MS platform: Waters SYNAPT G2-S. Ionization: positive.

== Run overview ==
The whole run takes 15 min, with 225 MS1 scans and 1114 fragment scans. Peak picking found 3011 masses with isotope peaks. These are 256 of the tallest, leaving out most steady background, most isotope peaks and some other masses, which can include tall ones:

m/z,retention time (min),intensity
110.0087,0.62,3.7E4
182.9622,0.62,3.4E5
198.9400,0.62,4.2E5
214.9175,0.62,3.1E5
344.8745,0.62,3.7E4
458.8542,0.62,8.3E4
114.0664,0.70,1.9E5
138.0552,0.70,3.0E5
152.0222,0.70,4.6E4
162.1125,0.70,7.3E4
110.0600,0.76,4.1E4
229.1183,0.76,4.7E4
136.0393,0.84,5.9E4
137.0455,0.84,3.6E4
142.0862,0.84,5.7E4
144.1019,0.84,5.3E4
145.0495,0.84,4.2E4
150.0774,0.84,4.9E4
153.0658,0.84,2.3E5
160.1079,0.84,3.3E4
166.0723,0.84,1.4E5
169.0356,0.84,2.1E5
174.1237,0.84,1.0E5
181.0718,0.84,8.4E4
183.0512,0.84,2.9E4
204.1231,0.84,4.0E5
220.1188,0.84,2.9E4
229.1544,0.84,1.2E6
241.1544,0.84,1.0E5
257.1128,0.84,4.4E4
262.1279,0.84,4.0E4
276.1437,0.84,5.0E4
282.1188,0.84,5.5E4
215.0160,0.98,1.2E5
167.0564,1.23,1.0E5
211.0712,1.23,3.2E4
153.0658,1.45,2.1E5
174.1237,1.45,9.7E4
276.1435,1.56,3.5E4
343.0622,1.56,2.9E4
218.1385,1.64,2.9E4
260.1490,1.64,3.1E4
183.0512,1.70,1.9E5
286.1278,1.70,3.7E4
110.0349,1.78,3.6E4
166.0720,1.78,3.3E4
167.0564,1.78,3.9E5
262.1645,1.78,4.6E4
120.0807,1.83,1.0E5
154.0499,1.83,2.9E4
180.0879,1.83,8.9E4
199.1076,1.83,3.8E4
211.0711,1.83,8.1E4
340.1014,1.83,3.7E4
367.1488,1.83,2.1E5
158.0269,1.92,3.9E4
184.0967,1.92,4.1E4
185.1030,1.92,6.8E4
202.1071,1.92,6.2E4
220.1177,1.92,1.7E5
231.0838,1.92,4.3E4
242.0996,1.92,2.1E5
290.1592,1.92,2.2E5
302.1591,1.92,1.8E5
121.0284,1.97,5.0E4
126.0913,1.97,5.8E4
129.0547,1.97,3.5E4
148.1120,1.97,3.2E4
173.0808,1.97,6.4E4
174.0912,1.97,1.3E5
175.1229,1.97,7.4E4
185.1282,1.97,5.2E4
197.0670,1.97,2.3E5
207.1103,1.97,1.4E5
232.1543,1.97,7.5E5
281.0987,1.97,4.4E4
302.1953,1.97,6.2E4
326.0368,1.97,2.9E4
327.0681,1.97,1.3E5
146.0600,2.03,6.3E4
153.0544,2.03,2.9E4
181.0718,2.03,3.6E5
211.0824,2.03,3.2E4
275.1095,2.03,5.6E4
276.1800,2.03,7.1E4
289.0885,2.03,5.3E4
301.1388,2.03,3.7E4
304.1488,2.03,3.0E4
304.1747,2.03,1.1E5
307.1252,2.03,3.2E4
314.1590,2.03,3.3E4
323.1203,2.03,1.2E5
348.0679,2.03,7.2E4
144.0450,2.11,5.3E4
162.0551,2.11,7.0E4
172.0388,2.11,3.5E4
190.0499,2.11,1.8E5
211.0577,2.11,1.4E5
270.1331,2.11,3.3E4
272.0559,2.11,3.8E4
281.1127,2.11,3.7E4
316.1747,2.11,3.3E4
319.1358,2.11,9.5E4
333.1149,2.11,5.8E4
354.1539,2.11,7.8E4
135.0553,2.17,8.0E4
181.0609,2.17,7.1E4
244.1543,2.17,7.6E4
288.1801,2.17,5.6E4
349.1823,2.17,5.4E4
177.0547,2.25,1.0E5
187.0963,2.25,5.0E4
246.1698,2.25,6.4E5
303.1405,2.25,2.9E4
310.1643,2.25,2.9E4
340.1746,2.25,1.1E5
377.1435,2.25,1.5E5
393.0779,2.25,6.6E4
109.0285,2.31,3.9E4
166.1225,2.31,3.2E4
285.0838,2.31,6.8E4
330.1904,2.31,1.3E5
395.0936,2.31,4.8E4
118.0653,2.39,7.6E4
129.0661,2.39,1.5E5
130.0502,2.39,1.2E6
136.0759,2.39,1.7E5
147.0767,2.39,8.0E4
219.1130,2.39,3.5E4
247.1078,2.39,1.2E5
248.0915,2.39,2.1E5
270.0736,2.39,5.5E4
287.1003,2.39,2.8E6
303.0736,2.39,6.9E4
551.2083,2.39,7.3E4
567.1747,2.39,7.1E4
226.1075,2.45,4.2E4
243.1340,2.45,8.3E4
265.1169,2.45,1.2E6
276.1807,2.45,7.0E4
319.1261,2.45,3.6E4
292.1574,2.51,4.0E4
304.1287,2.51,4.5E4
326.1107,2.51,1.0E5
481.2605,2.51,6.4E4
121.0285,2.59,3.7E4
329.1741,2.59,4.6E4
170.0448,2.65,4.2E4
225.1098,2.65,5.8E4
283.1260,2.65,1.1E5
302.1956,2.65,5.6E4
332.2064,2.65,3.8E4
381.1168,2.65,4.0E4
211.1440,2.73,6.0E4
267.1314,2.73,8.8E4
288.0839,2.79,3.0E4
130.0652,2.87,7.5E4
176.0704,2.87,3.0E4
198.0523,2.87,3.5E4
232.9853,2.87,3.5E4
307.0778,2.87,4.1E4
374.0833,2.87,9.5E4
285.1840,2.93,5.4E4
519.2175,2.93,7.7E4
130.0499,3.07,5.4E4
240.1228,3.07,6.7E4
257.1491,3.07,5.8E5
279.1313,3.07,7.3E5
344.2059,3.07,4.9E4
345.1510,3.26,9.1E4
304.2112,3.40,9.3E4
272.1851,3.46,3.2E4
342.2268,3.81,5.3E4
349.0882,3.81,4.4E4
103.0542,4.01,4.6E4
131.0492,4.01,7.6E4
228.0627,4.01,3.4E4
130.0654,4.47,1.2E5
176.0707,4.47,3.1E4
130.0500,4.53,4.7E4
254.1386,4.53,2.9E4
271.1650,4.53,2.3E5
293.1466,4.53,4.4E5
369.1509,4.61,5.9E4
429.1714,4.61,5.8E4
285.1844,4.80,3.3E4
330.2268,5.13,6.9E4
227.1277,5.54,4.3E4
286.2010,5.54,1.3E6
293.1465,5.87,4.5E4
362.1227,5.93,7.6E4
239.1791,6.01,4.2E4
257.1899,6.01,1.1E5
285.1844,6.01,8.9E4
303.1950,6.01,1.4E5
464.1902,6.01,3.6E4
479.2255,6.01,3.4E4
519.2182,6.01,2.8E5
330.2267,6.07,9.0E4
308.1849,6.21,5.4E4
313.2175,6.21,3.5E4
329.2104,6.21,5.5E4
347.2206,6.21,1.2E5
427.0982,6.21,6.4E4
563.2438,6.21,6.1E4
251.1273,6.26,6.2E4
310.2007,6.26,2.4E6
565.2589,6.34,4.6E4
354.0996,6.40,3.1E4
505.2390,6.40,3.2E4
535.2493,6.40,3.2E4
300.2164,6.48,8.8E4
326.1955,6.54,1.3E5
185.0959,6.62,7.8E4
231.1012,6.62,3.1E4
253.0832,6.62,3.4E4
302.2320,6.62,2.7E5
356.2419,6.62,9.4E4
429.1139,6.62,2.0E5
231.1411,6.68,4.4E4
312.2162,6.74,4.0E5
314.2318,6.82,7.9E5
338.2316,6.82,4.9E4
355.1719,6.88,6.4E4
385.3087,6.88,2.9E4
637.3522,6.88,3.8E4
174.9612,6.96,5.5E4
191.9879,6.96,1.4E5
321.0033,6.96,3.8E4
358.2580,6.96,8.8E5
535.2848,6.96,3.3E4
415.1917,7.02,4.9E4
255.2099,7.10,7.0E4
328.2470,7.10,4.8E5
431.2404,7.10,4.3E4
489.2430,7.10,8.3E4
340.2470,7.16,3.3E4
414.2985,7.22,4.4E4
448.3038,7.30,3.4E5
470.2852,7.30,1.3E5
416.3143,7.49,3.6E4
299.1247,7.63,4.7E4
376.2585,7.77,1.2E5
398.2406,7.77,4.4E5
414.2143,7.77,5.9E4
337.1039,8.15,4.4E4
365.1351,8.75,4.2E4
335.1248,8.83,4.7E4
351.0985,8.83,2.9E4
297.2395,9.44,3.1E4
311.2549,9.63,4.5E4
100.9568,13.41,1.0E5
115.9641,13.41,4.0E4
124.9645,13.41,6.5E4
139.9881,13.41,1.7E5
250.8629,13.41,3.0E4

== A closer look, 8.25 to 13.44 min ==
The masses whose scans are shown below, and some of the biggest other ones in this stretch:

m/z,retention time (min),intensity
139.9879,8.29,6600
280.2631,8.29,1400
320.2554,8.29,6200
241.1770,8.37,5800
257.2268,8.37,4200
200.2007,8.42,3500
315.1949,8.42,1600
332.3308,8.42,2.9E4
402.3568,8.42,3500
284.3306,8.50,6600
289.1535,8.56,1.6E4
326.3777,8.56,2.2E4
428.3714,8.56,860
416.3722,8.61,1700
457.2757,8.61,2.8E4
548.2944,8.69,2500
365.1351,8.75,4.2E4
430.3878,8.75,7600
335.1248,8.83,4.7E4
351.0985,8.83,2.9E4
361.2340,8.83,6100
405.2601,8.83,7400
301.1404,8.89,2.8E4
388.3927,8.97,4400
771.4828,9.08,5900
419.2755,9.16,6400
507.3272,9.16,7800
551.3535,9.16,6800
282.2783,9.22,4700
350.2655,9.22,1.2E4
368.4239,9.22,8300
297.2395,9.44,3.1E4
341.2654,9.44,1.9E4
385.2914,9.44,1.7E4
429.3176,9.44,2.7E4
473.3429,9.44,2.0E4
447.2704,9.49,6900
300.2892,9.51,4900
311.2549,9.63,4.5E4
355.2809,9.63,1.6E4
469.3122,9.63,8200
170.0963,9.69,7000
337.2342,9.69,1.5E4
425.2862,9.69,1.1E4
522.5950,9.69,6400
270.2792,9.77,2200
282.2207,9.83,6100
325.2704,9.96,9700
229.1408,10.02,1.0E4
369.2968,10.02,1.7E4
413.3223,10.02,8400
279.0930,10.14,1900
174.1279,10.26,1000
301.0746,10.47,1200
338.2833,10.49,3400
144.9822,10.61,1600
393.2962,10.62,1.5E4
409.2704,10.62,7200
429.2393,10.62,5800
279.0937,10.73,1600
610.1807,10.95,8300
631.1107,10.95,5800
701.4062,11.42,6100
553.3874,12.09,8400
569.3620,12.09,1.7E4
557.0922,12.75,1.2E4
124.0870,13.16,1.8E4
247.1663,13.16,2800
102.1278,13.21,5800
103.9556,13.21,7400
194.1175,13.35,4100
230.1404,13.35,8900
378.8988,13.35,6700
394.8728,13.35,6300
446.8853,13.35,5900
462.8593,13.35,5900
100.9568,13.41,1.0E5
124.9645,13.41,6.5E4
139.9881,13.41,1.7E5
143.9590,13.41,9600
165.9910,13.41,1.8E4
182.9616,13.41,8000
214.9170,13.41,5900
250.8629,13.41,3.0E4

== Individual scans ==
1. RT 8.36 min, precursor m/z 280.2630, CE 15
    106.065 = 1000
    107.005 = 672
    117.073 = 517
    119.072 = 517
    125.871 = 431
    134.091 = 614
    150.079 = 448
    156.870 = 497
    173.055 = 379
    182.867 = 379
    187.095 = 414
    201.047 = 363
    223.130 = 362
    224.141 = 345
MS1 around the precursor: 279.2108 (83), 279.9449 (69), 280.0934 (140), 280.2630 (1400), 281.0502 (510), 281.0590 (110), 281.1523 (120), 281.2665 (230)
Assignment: No annotation.

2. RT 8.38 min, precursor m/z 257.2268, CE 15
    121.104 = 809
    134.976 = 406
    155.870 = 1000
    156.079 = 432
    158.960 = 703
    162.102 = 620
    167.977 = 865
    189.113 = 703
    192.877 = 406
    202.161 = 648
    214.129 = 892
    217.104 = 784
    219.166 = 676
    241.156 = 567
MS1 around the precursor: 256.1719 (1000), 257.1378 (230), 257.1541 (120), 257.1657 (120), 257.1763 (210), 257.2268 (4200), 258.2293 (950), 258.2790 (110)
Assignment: Tentative composition C19H29+. A better scan would help confirm this. Much of the strong signal is not assigned to this ion.

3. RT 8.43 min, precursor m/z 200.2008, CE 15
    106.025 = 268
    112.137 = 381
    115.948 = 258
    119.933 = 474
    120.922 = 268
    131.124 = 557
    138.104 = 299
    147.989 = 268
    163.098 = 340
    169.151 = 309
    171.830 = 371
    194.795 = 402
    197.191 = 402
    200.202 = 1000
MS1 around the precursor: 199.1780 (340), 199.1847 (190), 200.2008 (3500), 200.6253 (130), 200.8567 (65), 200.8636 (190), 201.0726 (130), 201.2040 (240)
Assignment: Tentative composition C12H26NO+. A better scan would help confirm this. Much of the strong signal is not assigned to this ion.

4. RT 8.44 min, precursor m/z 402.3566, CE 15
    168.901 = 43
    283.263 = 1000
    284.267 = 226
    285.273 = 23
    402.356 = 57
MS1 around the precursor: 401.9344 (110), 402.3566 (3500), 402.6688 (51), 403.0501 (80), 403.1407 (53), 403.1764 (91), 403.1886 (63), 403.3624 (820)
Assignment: Likely 2-hexadecanoyloxyethyl-bis(2-hydroxyethyl)-methylazanium, CCCCCCCCCCCCCCCC(=O)OCC[N+](C)(CCO)CCO or a close isomer (C23H48NO4, [M]+). Estimated probability 0.70.

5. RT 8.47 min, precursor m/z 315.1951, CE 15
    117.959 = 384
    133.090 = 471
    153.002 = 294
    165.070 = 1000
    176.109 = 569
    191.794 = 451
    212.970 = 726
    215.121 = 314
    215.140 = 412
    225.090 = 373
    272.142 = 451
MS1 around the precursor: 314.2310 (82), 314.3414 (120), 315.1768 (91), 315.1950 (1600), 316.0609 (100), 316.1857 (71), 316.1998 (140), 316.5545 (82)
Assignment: Ion formula C20H27O3+; adduct and structure open. A better scan would help confirm this. Much of the strong signal is not assigned to this ion.

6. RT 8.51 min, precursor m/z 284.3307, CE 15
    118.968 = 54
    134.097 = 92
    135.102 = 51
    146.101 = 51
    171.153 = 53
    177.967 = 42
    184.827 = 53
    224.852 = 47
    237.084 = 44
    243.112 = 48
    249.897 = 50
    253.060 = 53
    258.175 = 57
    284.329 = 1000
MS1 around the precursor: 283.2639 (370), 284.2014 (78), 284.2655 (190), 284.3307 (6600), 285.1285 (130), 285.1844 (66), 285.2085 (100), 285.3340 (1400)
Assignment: No annotation.

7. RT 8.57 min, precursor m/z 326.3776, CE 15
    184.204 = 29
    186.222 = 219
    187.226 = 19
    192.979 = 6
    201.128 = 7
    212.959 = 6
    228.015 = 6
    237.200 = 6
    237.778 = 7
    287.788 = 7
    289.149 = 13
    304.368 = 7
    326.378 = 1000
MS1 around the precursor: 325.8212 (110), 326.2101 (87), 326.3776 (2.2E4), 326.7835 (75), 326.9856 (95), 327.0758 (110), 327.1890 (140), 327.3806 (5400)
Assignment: Tentatively Didecyl-dimethylammonium, CCCCCCCCCC[N+](C)(C)CCCCCCCCCC or a related isomer (C22H48N, [M]+). A better scan would help confirm this. Estimated probability 0.53.

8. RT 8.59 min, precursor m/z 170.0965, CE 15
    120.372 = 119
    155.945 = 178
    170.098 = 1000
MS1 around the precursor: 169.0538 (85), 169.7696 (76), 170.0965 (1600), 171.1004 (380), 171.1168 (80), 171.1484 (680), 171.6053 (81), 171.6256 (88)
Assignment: Ion formula C12H12N+; adduct and structure open. A better scan would help confirm this.

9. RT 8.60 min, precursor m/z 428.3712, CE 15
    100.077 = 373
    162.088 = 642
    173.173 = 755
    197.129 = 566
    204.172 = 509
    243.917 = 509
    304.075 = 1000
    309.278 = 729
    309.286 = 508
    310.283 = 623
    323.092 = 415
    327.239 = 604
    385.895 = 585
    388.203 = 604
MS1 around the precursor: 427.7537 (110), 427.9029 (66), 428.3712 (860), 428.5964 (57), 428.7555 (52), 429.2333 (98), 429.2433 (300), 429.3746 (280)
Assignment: Tentative composition C25H50NO4+. A better scan would help confirm this. Much of the strong signal is not assigned to this ion.

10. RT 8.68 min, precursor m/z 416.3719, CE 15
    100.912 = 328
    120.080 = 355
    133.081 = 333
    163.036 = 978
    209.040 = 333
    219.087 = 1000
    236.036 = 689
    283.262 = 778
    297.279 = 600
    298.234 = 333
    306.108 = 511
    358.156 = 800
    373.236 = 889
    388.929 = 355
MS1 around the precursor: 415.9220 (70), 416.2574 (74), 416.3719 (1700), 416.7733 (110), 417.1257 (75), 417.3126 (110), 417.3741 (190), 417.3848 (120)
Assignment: Tentative composition C24H50NO4+. A better scan would help confirm this. Much of the strong signal is not assigned to this ion.

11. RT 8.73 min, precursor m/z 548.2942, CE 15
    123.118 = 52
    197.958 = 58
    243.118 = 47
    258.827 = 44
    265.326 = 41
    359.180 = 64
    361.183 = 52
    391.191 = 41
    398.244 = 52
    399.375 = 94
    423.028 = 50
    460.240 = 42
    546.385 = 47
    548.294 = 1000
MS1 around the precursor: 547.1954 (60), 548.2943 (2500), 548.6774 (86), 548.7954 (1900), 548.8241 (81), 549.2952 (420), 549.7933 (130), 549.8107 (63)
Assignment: Tentative composition C24H48NNaO9P+. This ion alone may not settle the call. The spectrum may be mixed.

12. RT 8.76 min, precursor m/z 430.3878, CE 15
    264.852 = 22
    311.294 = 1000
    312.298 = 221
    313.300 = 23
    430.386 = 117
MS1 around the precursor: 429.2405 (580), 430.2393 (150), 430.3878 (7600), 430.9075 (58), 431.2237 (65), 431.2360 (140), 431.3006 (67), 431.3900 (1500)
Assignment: Tentative composition C25H52NO4+. A better scan would help confirm this. Estimated probability 0.79.

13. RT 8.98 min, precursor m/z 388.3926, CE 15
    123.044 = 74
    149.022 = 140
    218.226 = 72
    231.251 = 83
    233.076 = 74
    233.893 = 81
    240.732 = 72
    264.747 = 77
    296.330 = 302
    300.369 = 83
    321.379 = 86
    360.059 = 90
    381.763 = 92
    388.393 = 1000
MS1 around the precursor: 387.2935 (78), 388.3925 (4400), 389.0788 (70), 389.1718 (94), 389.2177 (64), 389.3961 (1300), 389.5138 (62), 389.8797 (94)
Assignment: Tentative composition C27H50N+. A better scan would help confirm this.

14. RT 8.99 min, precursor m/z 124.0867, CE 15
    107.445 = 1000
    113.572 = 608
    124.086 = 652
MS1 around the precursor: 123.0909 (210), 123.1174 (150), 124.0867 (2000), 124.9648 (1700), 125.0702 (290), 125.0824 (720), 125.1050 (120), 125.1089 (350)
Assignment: Ion formula C6H10N3+; adduct and structure open. A better scan would help confirm this. Much of the strong signal is not assigned to this ion. The spectrum may be mixed.

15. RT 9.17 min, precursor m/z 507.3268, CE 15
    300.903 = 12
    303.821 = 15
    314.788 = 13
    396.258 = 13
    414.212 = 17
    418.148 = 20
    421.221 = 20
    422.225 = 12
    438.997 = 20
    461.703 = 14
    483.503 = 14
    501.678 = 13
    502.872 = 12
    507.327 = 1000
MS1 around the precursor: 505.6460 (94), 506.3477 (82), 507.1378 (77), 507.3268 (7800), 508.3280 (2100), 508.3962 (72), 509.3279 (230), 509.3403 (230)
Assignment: Tentative composition C29H47O7+. A better scan would help confirm this.

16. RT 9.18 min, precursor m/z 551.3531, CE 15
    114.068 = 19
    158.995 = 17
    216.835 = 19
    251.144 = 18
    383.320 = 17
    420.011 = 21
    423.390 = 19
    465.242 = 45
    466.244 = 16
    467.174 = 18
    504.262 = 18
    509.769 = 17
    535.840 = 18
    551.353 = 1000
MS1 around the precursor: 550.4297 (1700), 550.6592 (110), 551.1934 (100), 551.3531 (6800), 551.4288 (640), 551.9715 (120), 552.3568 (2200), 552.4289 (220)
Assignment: Ion formula C29H52NaO8+; adduct and structure open. A better scan would help confirm this.

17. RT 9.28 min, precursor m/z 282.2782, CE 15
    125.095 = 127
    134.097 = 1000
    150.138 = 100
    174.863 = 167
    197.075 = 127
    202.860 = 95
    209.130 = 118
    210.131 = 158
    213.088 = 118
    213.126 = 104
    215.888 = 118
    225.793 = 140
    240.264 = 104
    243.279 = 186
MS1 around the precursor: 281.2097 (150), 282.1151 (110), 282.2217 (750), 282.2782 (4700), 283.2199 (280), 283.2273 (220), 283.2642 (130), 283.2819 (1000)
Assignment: Tentative composition C18H36NO+. A better scan would help confirm this.

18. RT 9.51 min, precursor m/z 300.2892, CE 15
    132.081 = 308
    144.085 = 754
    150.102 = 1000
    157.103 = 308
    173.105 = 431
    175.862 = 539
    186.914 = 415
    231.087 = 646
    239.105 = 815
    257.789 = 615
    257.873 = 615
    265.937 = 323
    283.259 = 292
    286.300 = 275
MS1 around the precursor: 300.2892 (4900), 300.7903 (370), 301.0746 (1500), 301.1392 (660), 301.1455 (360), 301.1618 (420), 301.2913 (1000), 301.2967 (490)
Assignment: Tentative composition C18H38NO2+. A better scan would help confirm this. Much of the strong signal is not assigned to this ion.

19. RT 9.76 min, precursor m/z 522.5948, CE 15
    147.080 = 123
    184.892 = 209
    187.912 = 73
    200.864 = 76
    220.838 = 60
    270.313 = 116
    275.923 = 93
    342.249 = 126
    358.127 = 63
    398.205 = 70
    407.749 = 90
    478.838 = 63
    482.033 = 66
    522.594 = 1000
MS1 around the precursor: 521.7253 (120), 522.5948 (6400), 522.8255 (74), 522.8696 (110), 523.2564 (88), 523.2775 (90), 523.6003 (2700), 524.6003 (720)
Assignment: Tentative composition C36H76N+. A better scan would help confirm this.

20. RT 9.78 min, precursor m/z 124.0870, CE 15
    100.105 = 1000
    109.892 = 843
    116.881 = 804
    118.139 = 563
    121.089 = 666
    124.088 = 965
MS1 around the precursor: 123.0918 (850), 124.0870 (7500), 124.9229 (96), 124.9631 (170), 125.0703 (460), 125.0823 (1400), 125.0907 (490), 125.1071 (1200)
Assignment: Ion formula C6H10N3+; adduct and structure open. A better scan would help confirm this. Much of the strong signal is not assigned to this ion.

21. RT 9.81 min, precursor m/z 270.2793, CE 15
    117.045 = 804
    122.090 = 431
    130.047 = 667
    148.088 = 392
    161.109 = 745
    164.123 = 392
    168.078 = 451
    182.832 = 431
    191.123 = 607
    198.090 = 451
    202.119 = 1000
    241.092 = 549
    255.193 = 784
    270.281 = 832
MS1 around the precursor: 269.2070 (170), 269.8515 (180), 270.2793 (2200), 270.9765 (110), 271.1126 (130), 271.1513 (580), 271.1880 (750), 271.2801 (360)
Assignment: Ion formula C17H36NO+; adduct and structure open. A better scan would help confirm this. Much of the strong signal is not assigned to this ion.

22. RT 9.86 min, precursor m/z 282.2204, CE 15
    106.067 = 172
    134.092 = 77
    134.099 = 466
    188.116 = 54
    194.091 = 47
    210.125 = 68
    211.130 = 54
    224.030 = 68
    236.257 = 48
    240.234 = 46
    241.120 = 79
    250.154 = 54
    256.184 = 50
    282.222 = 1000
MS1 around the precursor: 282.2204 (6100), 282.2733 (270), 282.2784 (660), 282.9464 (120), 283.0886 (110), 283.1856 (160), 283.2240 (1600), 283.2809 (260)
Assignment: Tentative composition C20H28N+. A better scan would help confirm this.

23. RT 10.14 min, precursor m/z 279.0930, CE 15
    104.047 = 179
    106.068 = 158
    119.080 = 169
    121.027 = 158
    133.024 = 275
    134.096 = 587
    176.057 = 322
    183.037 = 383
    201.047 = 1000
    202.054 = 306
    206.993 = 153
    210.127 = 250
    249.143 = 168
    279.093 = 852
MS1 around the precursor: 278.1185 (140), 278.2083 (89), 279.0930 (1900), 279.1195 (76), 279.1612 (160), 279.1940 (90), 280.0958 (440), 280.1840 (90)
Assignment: Mass differences fit C6H6 to 201.047. [M+H]+ of C18H15OP; best candidate, uncertain: Triphenylphosphine oxide, O=P(c1ccccc1)(c1ccccc1)c1ccccc1. Much of the strong signal is not assigned to this ion.

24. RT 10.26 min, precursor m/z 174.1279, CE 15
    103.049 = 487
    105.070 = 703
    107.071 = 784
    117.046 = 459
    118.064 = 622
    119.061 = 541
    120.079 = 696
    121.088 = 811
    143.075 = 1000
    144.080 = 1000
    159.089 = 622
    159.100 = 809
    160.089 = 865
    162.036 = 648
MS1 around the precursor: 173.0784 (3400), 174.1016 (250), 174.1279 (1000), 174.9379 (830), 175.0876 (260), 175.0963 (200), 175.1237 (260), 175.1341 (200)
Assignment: Ion C12H16N+, likely [M+H]+ of C12H15N; structure open. Much of the strong signal is not assigned to this ion. The spectrum may be mixed.

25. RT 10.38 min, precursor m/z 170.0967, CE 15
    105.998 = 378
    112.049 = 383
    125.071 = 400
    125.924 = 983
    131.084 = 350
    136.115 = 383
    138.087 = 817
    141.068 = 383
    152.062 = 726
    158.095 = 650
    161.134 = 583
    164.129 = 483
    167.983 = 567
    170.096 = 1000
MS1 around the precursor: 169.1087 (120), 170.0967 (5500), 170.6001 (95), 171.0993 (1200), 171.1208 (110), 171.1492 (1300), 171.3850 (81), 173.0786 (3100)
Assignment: Ion formula C12H12N+; adduct and structure open. A better scan would help confirm this. Much of the strong signal is not assigned to this ion.

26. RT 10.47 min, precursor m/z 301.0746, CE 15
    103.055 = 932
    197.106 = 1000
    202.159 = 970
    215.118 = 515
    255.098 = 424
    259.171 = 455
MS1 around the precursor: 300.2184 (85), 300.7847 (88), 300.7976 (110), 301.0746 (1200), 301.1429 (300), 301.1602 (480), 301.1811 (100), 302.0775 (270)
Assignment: Tentative composition C18H15NaOP+. This ion alone may not settle the call. Much of the strong signal is not assigned to this ion. The spectrum may be mixed.

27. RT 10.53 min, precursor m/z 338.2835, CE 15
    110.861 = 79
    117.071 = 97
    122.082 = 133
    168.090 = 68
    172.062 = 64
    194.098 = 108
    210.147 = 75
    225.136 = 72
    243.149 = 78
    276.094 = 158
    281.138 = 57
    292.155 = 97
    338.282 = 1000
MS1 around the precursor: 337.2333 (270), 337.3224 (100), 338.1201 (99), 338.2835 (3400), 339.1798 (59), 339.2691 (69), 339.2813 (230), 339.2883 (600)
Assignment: Tentative composition C24H36N+. A better scan would help confirm this.

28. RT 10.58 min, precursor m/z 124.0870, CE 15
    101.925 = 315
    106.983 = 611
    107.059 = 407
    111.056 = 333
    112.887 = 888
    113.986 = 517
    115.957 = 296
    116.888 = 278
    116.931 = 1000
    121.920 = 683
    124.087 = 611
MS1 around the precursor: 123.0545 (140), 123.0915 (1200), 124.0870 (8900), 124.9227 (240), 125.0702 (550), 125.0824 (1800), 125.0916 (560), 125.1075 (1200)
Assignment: Ion formula C6H10N3+; adduct and structure open. A better scan would help confirm this. Much of the strong signal is not assigned to this ion.

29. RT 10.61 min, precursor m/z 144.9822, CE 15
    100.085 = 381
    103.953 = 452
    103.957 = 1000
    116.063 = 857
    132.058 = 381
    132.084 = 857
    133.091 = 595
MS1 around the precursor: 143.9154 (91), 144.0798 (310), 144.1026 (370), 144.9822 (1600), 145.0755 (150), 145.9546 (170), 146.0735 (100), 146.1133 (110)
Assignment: Tentative composition C5H2N2NaS+. A better scan would help confirm this. Much of the strong signal is not assigned to this ion.

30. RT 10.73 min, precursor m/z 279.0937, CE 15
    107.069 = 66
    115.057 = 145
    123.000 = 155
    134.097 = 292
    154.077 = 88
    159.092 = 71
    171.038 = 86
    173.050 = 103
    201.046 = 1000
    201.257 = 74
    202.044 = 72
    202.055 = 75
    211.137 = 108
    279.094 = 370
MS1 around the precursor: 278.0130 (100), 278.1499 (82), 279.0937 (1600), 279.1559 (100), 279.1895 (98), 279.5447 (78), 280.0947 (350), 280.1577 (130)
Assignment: Mass differences fit C6H6 to 201.046. [M+H]+ of C18H15OP; best candidate, uncertain: Triphenylphosphine oxide, O=P(c1ccccc1)(c1ccccc1)c1ccccc1. Estimated probability 0.61. Class: Benzene and substituted derivatives.
Chance of each structure for C18H15OP [M+H]+: Triphenylphosphine oxide, O=P(c1ccccc1)(c1ccccc1)c1ccccc1: 0.61 | something else: 0.39

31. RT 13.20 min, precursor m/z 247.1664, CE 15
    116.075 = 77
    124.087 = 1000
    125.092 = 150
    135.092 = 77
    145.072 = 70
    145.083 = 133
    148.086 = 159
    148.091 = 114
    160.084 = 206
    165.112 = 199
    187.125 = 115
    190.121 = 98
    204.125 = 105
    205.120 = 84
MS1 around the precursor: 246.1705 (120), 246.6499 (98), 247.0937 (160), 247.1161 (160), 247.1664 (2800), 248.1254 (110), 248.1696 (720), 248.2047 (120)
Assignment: Ion formula C12H19N6+; adduct and structure open. Estimated probability 0.95.

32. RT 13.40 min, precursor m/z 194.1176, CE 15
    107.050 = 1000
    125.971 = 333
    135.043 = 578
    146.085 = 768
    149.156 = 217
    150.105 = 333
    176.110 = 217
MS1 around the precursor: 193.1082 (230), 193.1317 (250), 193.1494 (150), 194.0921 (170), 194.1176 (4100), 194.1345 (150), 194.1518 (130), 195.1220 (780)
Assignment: Ion formula C11H16NO2+; adduct and structure open. Estimated probability 0.96.

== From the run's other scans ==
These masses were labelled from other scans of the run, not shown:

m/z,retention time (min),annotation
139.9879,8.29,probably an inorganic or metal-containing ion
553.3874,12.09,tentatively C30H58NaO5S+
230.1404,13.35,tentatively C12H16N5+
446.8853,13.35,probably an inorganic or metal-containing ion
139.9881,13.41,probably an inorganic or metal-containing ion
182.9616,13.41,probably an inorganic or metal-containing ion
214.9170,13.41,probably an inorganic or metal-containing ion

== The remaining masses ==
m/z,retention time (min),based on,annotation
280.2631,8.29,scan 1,unknown
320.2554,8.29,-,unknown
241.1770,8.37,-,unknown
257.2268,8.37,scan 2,tentatively C19H29+ (the spectrum may be mixed)
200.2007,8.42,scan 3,tentatively C12H26NO+ (the spectrum may be mixed)
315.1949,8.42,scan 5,probably C20H27O3+ (the spectrum may be mixed)
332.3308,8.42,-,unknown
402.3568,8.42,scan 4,"likely 2-hexadecanoyloxyethyl-bis(2-hydroxyethyl)-methylazanium or an isomer, C23H48NO4 [M]+, usually a lab contaminant"
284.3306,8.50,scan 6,unknown
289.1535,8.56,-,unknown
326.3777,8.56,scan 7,"tentatively Didecyl-dimethylammonium or an isomer, C22H48N [M]+, usually a lab contaminant"
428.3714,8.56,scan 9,tentatively C25H50NO4+ (the spectrum may be mixed)
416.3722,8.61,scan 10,tentatively C24H50NO4+ (the spectrum may be mixed)
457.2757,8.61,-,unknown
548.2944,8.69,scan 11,tentatively C24H48NNaO9P+ (the spectrum may be mixed)
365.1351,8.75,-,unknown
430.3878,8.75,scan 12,tentatively C25H52NO4+
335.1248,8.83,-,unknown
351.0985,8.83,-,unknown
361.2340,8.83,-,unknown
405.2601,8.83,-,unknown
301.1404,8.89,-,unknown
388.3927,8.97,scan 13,tentatively C27H50N+
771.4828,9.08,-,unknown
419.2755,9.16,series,"probably a PEG-type polymer or detergent, one of a series 44.026 Da apart in neutral mass"
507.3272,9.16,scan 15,"tentatively C29H47O7+, in a PEG-type series, so probably a contaminant"
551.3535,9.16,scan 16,"probably C29H52NaO8+, in a PEG-type series, so probably a contaminant"
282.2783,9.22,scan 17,tentatively C18H36NO+
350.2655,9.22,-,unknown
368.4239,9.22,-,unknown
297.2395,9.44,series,"probably a PEG-type polymer or detergent, one of a series 44.026 Da apart in neutral mass"
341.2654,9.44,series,"probably a PEG-type polymer or detergent, one of a series 44.026 Da apart in neutral mass"
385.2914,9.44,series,"probably a PEG-type polymer or detergent, one of a series 44.026 Da apart in neutral mass"
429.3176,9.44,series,"probably a PEG-type polymer or detergent, one of a series 44.026 Da apart in neutral mass"
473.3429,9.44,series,"probably a PEG-type polymer or detergent, one of a series 44.026 Da apart in neutral mass"
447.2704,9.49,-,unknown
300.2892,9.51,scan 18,tentatively C18H38NO2+ (the spectrum may be mixed)
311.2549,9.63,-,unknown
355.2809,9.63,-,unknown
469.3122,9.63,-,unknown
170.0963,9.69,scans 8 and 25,probably C12H12N+
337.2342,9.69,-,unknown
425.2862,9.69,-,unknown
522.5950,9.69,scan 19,tentatively C36H76N+
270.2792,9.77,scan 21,probably C17H36NO+ (the spectrum may be mixed)
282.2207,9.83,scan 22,tentatively C20H28N+
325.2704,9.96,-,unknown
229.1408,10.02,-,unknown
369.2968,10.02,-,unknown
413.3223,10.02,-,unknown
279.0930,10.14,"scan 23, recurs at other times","tentatively Triphenylphosphine oxide, C18H15OP [M+H]+ (the spectrum may be mixed), usually a lab contaminant (perhaps background, or a peak's tail)"
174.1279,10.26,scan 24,probably C12H15N [M+H]+ (the spectrum may be mixed)
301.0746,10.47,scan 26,tentatively C18H15NaOP+ (the spectrum may be mixed)
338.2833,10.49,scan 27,tentatively C24H36N+
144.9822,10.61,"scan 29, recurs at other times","tentatively C5H2N2NaS+ (the spectrum may be mixed) (perhaps background, or a peak's tail)"
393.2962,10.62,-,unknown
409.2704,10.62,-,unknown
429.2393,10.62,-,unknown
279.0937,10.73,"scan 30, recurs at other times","tentatively Triphenylphosphine oxide, C18H15OP [M+H]+, usually a lab contaminant (perhaps background, or a peak's tail)"
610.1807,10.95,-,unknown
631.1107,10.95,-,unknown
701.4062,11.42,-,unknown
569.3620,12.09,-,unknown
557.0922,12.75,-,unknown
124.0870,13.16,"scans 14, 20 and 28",probably C6H10N3+ (the spectrum may be mixed)
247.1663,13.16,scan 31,C12H19N6+
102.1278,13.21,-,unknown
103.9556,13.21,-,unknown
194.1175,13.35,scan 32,C11H16NO2+
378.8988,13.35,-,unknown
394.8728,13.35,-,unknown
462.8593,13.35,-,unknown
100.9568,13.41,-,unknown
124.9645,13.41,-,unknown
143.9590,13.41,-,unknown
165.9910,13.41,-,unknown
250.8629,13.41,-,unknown